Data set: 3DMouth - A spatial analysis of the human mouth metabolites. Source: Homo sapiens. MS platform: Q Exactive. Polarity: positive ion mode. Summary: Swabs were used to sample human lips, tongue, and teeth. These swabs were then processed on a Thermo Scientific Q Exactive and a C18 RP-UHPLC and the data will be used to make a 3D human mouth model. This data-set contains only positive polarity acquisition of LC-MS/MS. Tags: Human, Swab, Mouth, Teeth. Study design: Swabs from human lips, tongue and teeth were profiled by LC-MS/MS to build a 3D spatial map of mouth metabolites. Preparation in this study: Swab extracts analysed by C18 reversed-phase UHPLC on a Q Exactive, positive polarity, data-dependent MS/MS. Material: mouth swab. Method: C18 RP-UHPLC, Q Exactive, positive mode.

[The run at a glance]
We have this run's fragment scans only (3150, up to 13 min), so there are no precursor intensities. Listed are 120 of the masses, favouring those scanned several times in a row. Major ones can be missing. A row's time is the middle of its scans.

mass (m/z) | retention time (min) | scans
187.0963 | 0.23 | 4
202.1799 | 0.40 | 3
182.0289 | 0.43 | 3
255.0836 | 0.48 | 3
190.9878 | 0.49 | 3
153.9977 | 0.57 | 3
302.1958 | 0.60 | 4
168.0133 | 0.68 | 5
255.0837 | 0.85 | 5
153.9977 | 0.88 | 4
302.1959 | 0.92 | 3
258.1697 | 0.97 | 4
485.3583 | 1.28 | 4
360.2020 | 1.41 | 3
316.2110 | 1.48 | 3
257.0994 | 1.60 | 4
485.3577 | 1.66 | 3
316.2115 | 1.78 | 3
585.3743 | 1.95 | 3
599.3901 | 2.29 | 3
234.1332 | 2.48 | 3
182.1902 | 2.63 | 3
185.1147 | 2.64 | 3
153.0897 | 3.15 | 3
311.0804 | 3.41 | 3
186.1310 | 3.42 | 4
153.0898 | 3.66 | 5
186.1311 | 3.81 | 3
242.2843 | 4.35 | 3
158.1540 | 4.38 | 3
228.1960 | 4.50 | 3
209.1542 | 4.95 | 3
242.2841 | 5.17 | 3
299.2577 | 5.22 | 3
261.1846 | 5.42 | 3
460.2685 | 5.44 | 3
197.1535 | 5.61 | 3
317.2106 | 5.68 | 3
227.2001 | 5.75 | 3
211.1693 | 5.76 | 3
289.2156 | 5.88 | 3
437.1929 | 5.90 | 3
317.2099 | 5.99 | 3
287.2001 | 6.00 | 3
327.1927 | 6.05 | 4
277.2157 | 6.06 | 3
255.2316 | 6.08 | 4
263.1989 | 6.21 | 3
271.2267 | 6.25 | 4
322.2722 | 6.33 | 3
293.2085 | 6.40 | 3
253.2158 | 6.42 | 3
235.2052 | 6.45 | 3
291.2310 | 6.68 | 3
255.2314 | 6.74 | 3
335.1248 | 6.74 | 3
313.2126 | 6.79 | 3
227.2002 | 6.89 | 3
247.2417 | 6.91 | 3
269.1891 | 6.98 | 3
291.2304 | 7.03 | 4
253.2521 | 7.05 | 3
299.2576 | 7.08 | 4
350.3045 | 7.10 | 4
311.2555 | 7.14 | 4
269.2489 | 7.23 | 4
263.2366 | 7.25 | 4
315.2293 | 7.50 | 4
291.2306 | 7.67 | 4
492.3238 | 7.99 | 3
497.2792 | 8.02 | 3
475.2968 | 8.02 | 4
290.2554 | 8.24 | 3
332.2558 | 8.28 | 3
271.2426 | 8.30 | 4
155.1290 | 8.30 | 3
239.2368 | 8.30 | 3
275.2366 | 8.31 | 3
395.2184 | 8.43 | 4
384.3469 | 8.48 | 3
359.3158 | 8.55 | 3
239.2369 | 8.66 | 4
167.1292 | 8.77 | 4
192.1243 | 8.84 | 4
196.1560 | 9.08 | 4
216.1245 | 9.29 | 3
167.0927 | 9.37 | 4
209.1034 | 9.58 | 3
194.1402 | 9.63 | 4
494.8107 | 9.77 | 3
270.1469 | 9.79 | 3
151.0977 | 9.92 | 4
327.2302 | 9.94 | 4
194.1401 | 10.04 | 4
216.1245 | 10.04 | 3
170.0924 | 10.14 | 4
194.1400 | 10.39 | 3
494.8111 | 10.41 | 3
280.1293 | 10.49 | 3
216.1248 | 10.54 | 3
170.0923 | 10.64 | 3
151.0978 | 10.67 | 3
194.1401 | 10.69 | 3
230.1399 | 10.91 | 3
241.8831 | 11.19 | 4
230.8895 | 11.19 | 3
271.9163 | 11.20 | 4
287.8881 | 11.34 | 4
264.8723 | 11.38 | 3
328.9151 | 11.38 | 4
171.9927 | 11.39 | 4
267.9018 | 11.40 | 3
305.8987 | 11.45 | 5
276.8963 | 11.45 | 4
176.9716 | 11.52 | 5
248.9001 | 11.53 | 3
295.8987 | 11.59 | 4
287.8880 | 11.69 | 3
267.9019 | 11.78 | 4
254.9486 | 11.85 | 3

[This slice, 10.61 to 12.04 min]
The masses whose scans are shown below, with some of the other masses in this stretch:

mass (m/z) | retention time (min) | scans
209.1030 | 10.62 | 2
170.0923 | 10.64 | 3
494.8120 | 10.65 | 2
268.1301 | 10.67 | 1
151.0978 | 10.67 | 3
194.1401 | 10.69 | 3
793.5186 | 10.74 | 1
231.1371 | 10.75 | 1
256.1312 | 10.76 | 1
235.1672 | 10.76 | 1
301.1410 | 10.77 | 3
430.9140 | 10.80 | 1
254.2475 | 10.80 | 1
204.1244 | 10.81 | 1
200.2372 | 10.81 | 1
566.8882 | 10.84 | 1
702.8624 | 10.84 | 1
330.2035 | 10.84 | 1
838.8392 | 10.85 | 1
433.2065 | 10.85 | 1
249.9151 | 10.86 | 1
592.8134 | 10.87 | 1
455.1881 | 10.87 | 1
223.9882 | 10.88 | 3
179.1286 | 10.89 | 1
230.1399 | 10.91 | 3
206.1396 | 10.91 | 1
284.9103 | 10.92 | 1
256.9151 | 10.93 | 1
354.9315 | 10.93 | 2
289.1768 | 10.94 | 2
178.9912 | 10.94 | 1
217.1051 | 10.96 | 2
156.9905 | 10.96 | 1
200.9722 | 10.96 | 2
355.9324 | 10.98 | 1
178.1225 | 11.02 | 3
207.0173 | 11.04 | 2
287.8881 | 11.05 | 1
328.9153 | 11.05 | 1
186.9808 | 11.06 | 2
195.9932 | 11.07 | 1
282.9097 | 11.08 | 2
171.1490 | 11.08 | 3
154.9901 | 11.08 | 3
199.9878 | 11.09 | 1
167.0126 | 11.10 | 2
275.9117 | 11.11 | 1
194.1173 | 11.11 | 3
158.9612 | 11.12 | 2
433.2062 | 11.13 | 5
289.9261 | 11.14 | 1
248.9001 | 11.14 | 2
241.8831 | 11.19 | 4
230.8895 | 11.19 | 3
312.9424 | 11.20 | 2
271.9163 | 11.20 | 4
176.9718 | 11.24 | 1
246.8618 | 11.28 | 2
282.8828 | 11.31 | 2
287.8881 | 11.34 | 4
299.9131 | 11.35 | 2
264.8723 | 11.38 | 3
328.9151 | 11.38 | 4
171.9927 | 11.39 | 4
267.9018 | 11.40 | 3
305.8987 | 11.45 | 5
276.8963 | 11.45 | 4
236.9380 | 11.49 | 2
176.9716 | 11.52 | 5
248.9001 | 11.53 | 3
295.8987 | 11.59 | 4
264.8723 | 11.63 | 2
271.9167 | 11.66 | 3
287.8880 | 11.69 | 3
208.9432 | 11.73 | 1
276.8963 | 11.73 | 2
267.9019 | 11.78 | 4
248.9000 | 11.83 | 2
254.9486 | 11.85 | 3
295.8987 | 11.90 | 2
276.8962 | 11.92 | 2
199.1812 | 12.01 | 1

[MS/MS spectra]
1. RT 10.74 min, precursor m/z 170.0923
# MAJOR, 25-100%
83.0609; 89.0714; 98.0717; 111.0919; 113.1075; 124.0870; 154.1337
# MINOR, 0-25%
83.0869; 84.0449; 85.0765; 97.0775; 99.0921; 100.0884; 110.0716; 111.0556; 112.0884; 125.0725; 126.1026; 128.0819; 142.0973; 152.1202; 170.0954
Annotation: Likely formula C7H11N3O2 ([M+H]+, ion C7H12N3O2+). Confidence 0.81.
Annotated peaks:
142.0973 C6H12N3O+ (CO lost)
128.0819 C5H10N3O+ (C2H2O lost)
126.1026 C6H12N3+ (CO2 lost)
124.0870 C6H10N3+ (CH2O2 lost)
111.0919 C6H11N2+ (CHNO2 lost)
111.0556 C5H7N2O+ (C2H5NO lost)
110.0716 C5H8N3+ (C2H4O2 lost)
99.0921 C5H11N2+ (C2HNO2 lost)
98.0717 C4H8N3+ (C3H4O2 lost)
89.0714 C3H9N2O+ (C4H3NO lost)
85.0765 C4H9N2+ (C3H3NO2 lost)
84.0449 C4H6NO+ (C3H6N2O lost)
83.0609 C4H7N2+ (C3H5NO2 lost)

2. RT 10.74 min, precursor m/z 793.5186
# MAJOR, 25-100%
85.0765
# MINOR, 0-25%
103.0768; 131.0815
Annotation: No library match. No formula scored well. Small ions: 131.0815 C5H11N2O2+, 85.0765 C4H9N2+.

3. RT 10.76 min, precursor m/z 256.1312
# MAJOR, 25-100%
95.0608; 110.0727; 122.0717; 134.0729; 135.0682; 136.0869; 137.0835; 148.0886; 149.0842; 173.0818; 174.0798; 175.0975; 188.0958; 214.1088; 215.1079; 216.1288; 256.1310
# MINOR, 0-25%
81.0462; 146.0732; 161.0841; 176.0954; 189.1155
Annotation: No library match. No formula scored well. Small ions: 136.0869 C7H10N3+, 95.0608 C5H7N2+.

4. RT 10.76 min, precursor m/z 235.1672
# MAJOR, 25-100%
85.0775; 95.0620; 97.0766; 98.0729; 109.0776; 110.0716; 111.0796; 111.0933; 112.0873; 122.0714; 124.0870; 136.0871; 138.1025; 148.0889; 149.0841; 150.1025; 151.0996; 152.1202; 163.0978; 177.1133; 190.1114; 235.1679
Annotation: Ion formula C11H19N6+; adduct and structure open. This ion alone may not settle the call.

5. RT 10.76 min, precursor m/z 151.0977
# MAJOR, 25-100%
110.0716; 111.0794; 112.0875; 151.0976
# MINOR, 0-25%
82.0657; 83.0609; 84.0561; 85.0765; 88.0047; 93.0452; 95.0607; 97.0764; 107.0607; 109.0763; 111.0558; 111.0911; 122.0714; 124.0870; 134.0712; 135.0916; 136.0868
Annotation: Ion formula C7H11N4+; adduct and structure open. Confidence 0.99.
Annotated peaks:
151.0976 C7H11N4+ (precursor)
134.0712 C7H8N3+ (NH3 lost)
124.0870 C6H10N3+ (HCN lost)
122.0714 C6H8N3+ (CH3N lost)
112.0875 C5H10N3+ (C2HN lost)
111.0911 C6H11N2+ (CN2 lost)
110.0716 C5H8N3+ (C2H3N lost)
109.0763 C6H9N2+ (CH2N2 lost)
107.0607 C6H7N2+ (CH4N2 lost)
97.0764 C5H9N2+ (C2H2N2 lost)
95.0607 C5H7N2+ (C2H4N2 lost)
93.0452 C5H5N2+ (C2H6N2 lost)
85.0765 C4H9N2+ (C3H2N2 lost)
84.0561 C3H6N3+ (C4H5N lost)
83.0609 C4H7N2+ (C3H4N2 lost)
82.0657 C5H8N+ (C2H3N3 lost)

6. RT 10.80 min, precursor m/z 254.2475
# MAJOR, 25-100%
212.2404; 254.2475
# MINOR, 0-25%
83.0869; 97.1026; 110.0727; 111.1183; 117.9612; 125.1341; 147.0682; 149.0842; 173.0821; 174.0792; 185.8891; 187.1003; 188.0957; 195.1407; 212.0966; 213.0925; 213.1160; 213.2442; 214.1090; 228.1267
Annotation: Ion formula C16H32NO+; adduct and structure open. A better scan would help confirm this.

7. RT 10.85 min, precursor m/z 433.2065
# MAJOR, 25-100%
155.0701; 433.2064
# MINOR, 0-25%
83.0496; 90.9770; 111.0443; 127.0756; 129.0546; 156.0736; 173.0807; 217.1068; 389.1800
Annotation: [M+H]+ of C20H32O10; best candidate, uncertain: 1,4,7,14,17,20-hexaoxacyclohexacosane-8,13,21,26-tetrone, O=C1CCCCC(=O)OCCOCCOC(=O)CCCCC(=O)OCCOCCO1. Confidence 0.66.
Possible structures for C20H32O10 [M+H]+ (probability):
1,4,7,14,17,20-hexaoxacyclohexacosane-8,13,21,26-tetrone, O=C1CCCCC(=O)OCCOCCOC(=O)CCCCC(=O)OCCOCCO1, p=0.66
not listed, p=0.34
Annotated peaks:
433.2064 C20H33O10+ (precursor)
389.1800 C18H29O9+ (C2H4O lost)
217.1068 C10H17O5+
173.0807 C8H13O4+
155.0701 C8H11O3+
129.0546 C6H9O3+
127.0756 C7H11O2+
111.0443 C6H7O2+
83.0496 C5H7O+

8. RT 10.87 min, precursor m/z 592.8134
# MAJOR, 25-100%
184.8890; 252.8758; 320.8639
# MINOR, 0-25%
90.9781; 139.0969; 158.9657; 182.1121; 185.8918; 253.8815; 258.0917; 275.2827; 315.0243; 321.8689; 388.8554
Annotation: Reads as inorganic or metal-containing ion. Confidence 0.80.

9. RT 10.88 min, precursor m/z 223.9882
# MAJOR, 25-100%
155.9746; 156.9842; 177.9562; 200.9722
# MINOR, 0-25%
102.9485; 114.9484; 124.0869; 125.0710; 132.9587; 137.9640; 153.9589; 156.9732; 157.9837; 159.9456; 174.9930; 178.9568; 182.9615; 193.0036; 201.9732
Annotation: Reads as inorganic or metal-containing ion. Confidence 0.80.

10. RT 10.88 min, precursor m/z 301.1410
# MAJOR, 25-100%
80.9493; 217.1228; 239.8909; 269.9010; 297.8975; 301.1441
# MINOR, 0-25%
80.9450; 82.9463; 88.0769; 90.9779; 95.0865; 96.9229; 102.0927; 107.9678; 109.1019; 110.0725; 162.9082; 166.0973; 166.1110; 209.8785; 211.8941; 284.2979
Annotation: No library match. No formula scored well. Small ions: 166.0973 C8H12N3O+, 109.1019 C8H13+, 95.0865 C7H11+, 88.0769 C4H10NO+.

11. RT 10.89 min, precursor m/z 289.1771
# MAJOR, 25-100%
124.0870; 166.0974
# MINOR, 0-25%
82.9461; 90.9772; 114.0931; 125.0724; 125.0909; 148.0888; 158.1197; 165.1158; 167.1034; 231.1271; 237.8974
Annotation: Likely formula C14H20N6O ([M+H]+, ion C14H21N6O+). A better scan would help confirm this. Confidence 0.81.
Annotated peaks:
166.0974 C8H12N3O+ (C6H9N3 lost)
165.1158 C10H15NO+•
124.0870 C6H10N3+ (C8H11N3O lost)

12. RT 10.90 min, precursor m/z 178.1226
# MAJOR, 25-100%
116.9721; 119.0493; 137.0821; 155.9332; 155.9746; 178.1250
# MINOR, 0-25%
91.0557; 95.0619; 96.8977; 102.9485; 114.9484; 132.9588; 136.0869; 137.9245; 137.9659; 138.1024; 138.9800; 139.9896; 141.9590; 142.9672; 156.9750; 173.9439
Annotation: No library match. No formula scored well. Losses from the precursor: C3H9N to 119.0493. Small ions: 138.1024 C7H12N3+, 136.0869 C7H10N3+.

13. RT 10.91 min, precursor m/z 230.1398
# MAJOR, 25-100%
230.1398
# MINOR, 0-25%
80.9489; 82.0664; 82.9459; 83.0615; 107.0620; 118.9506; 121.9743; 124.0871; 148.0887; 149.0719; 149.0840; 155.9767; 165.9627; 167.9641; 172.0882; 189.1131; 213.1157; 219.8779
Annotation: Ion formula C12H16N5+; adduct and structure open. A better scan would help confirm this.

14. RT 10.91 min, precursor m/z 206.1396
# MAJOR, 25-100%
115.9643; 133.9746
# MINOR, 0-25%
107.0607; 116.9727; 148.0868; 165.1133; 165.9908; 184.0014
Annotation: Ion formula C10H16N5+; adduct and structure open. A better scan would help confirm this. Much of the strong signal is not assigned to this ion.

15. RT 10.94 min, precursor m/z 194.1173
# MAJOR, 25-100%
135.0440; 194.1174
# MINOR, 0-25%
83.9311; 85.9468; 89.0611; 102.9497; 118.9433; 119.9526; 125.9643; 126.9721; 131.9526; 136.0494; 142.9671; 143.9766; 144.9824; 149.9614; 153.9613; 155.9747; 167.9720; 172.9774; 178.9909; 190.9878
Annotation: Ion formula probably C11H16NO2+.

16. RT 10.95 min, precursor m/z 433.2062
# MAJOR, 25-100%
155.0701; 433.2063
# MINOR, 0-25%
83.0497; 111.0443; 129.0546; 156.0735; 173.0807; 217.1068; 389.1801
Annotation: [M+H]+ of C20H32O10; best candidate, uncertain: 1,4,7,14,17,20-hexaoxacyclohexacosane-8,13,21,26-tetrone, O=C1CCCCC(=O)OCCOCCOC(=O)CCCCC(=O)OCCOCCO1. Confidence 0.67. Class: Carboxylic acids and derivatives.
Possible structures for C20H32O10 [M+H]+ (probability):
1,4,7,14,17,20-hexaoxacyclohexacosane-8,13,21,26-tetrone, O=C1CCCCC(=O)OCCOCCOC(=O)CCCCC(=O)OCCOCCO1, p=0.67
not listed, p=0.33
Annotated peaks:
433.2063 C20H33O10+ (precursor)
389.1801 C18H29O9+ (C2H4O lost)
217.1068 C10H17O5+
173.0807 C8H13O4+
155.0701 C8H11O3+
129.0546 C6H9O3+
111.0443 C6H7O2+
83.0497 C5H7O+

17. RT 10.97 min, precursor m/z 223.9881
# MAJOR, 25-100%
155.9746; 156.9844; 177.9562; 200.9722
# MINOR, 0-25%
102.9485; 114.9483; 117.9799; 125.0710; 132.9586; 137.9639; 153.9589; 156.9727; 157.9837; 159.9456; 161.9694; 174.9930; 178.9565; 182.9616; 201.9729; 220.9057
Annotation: Reads as inorganic or metal-containing ion. Confidence 0.80.

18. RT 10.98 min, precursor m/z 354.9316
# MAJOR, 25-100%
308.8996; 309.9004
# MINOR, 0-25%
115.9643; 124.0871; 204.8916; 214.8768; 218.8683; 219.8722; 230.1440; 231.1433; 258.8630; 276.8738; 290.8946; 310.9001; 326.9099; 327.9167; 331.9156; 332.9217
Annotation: Reads as inorganic or metal-containing ion. Confidence 0.80.

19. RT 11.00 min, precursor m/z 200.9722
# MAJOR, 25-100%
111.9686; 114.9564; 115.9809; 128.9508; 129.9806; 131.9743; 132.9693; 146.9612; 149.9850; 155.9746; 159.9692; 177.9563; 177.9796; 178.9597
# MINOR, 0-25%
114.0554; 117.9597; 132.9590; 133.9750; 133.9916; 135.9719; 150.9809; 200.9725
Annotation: Reads as inorganic or metal-containing ion. Confidence 0.80.

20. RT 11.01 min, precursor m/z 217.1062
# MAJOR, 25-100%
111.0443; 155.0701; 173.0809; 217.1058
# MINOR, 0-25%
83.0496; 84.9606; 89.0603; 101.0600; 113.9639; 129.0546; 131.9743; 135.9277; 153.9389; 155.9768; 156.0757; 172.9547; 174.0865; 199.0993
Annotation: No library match. Formula candidates: C10H17O5+, score 0.87. If right, neutral C10H16O5, [M+H]+. If C10H17O5+: assigned ions: 173.0809 C8H13O4+, 155.0701 C8H11O3+, 129.0546 C6H9O3+, 111.0443 C6H7O2+, 101.0600 C5H9O2+, 89.0603 C4H9O2+, 83.0496 C5H7O+.

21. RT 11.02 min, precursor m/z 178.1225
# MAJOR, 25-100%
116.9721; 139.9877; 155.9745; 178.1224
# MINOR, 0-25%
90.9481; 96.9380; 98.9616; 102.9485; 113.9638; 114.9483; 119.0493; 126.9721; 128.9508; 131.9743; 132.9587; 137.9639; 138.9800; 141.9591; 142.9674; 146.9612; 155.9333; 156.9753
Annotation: Reads as inorganic or metal-containing ion. Confidence 0.80.

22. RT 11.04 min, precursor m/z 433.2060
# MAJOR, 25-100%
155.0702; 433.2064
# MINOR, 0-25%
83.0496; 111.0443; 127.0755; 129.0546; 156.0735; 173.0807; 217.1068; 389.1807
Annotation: [M+H]+ of C20H32O10; best candidate, uncertain: 1,4,7,14,17,20-hexaoxacyclohexacosane-8,13,21,26-tetrone, O=C1CCCCC(=O)OCCOCCOC(=O)CCCCC(=O)OCCOCCO1. Confidence 0.67.
Possible structures for C20H32O10 [M+H]+ (probability):
1,4,7,14,17,20-hexaoxacyclohexacosane-8,13,21,26-tetrone, O=C1CCCCC(=O)OCCOCCOC(=O)CCCCC(=O)OCCOCCO1, p=0.67
not listed, p=0.33
Annotated peaks:
433.2064 C20H33O10+ (precursor)
389.1807 C18H29O9+ (C2H4O lost)
217.1068 C10H17O5+
173.0807 C8H13O4+
155.0702 C8H11O3+
129.0546 C6H9O3+
127.0755 C7H11O2+
111.0443 C6H7O2+
83.0496 C5H7O+

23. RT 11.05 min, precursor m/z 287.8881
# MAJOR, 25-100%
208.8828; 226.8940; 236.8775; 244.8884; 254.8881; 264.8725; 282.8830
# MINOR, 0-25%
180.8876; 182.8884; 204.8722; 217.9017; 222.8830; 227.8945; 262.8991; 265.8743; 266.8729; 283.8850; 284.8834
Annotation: Reads as inorganic or metal-containing ion. Confidence 0.80.

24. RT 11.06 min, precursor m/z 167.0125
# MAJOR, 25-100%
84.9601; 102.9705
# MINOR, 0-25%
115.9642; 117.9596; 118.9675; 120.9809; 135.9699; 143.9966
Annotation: Reads as inorganic or metal-containing ion. Confidence 0.80.

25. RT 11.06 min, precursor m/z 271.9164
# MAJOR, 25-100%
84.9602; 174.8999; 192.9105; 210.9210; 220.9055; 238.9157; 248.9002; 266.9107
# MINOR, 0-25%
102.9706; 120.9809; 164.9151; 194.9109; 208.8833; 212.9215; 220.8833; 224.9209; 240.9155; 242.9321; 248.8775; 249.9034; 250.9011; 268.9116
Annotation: Reads as inorganic or metal-containing ion. Confidence 0.80.

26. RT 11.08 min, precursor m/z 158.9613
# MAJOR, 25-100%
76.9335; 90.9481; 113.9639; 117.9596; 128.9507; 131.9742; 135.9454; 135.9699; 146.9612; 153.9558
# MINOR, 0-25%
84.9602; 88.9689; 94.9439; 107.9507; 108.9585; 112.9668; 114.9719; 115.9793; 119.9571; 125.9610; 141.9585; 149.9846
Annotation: Reads as salt cluster ion. Confidence 0.80.

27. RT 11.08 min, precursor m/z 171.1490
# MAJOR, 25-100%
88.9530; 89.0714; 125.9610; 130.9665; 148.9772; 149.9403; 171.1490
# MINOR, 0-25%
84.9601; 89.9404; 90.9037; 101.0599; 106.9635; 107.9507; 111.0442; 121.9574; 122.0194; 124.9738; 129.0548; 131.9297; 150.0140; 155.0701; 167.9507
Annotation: Ion formula probably C9H19N2O+. A better scan would help confirm this. Much of the strong signal is not assigned to this ion.

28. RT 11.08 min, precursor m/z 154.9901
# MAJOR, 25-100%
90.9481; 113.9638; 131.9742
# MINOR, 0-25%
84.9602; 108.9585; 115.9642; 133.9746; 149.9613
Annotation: Reads as inorganic or metal-containing ion. Confidence 0.80.

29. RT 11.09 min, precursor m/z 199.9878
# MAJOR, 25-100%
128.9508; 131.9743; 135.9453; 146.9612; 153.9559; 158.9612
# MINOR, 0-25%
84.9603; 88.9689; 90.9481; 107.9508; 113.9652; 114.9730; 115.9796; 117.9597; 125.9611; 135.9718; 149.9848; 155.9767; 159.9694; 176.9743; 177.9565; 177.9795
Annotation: Reads as inorganic or metal-containing ion. Confidence 0.80.

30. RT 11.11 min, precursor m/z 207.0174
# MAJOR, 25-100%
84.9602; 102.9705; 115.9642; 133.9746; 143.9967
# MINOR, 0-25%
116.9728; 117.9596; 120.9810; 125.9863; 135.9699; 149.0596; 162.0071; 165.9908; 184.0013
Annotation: Reads as inorganic or metal-containing ion. Confidence 0.80.

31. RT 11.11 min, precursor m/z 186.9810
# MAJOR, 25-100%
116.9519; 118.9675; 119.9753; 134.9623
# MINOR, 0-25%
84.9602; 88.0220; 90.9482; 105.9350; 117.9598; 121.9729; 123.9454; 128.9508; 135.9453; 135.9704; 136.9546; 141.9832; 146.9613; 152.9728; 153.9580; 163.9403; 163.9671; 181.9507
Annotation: Reads as inorganic or metal-containing ion. Confidence 0.80.

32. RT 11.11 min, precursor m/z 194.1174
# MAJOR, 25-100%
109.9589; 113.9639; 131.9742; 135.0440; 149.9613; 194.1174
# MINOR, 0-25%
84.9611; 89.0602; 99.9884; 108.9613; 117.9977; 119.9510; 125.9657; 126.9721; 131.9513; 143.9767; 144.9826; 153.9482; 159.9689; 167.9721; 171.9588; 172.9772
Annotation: Ion formula probably C11H16NO2+. Much of the strong signal is not assigned to this ion.

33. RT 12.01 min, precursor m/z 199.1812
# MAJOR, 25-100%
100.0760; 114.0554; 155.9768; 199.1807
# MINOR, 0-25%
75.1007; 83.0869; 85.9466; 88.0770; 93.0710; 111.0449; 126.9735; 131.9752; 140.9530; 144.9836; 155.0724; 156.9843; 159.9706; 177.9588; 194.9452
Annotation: Ion formula probably C11H23N2O+. The call may need more than this one scan.

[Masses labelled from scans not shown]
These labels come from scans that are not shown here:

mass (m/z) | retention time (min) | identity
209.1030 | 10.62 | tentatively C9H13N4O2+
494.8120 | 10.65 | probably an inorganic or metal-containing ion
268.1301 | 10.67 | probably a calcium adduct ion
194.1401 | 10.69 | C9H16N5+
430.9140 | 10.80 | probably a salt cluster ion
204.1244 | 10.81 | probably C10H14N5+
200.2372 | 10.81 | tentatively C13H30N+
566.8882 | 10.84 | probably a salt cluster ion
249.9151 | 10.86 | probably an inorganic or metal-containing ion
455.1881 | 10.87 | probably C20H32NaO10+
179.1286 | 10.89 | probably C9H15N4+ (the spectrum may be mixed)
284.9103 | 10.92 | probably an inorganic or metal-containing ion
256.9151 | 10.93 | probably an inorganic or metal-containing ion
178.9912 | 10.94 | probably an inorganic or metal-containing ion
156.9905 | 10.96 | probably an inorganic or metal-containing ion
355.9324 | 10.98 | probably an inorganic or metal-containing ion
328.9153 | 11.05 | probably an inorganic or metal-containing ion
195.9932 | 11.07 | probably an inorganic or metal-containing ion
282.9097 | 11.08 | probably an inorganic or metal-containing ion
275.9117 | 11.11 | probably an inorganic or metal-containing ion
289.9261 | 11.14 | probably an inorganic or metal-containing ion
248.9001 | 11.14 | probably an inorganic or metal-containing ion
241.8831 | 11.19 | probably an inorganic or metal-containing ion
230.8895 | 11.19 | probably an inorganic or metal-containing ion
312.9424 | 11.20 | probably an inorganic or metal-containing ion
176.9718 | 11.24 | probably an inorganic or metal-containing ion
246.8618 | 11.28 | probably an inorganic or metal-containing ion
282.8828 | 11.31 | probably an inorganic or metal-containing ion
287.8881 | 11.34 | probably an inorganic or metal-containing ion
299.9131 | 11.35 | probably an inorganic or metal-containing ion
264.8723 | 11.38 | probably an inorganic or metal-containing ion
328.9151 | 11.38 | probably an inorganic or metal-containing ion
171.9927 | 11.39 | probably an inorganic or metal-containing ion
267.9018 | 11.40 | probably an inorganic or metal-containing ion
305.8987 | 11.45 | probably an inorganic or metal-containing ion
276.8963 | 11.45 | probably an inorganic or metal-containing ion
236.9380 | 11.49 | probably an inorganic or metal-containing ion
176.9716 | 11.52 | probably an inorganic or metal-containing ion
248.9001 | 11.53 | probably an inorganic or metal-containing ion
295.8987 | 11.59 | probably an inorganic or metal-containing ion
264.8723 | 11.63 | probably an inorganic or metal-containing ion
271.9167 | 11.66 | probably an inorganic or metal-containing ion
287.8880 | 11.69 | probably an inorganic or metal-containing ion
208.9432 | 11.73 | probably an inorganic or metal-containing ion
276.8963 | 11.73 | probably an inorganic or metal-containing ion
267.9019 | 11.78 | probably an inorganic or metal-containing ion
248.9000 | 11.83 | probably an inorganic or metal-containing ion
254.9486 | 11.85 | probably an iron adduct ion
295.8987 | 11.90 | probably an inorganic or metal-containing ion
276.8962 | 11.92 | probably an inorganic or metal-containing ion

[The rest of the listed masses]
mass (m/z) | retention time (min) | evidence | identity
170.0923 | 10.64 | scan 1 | probably C7H11N3O2 [M+H]+
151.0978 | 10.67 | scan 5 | C7H11N4+
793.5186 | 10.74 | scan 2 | not assigned
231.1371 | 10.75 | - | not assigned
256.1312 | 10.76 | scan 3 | not assigned
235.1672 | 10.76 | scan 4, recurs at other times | probably C11H19N6+ (perhaps background, or a peak's tail)
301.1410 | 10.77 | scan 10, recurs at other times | not assigned (perhaps background, or a peak's tail)
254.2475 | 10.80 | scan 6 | probably C16H32NO+
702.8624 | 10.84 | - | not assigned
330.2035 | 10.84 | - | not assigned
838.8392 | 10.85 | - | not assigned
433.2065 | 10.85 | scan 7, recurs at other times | tentatively 1,4,7,14,17,20-hexaoxacyclohexacosane-8,13,21,26-tetrone, C20H32O10 [M+H]+, usually a lab contaminant (perhaps background, or a peak's tail)
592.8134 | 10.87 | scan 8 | probably an inorganic or metal-containing ion
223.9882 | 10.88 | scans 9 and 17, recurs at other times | probably an inorganic or metal-containing ion (perhaps background, or a peak's tail)
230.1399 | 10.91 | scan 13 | probably C12H16N5+
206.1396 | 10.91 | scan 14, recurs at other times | probably C10H16N5+ (the spectrum may be mixed) (perhaps background, or a peak's tail)
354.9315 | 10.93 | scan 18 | probably an inorganic or metal-containing ion
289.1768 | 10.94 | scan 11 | probably C14H20N6O [M+H]+
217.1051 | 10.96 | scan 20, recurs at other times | not assigned (perhaps background, or a peak's tail)
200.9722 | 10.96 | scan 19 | probably an inorganic or metal-containing ion
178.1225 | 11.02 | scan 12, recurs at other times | not assigned (perhaps background, or a peak's tail)
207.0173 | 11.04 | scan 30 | probably an inorganic or metal-containing ion
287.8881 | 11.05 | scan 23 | probably an inorganic or metal-containing ion
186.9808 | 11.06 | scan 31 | probably an inorganic or metal-containing ion
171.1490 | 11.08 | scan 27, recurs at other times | tentatively C9H19N2O+ (the spectrum may be mixed) (perhaps background, or a peak's tail)
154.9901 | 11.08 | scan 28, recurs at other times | probably an inorganic or metal-containing ion (perhaps background, or a peak's tail)
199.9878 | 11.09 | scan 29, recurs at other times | probably an inorganic or metal-containing ion (perhaps background, or a peak's tail)
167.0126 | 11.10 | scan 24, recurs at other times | probably an inorganic or metal-containing ion (perhaps background, or a peak's tail)
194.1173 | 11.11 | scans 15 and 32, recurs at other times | tentatively C11H16NO2+ (perhaps background, or a peak's tail)
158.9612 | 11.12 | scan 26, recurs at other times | probably a salt cluster ion (perhaps background, or a peak's tail)
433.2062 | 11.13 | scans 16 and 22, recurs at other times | tentatively 1,4,7,14,17,20-hexaoxacyclohexacosane-8,13,21,26-tetrone, C20H32O10 [M+H]+, usually a lab contaminant (perhaps background, or a peak's tail)
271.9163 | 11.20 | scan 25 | probably an inorganic or metal-containing ion
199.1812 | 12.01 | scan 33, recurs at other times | tentatively C11H23N2O+ (perhaps background, or a peak's tail)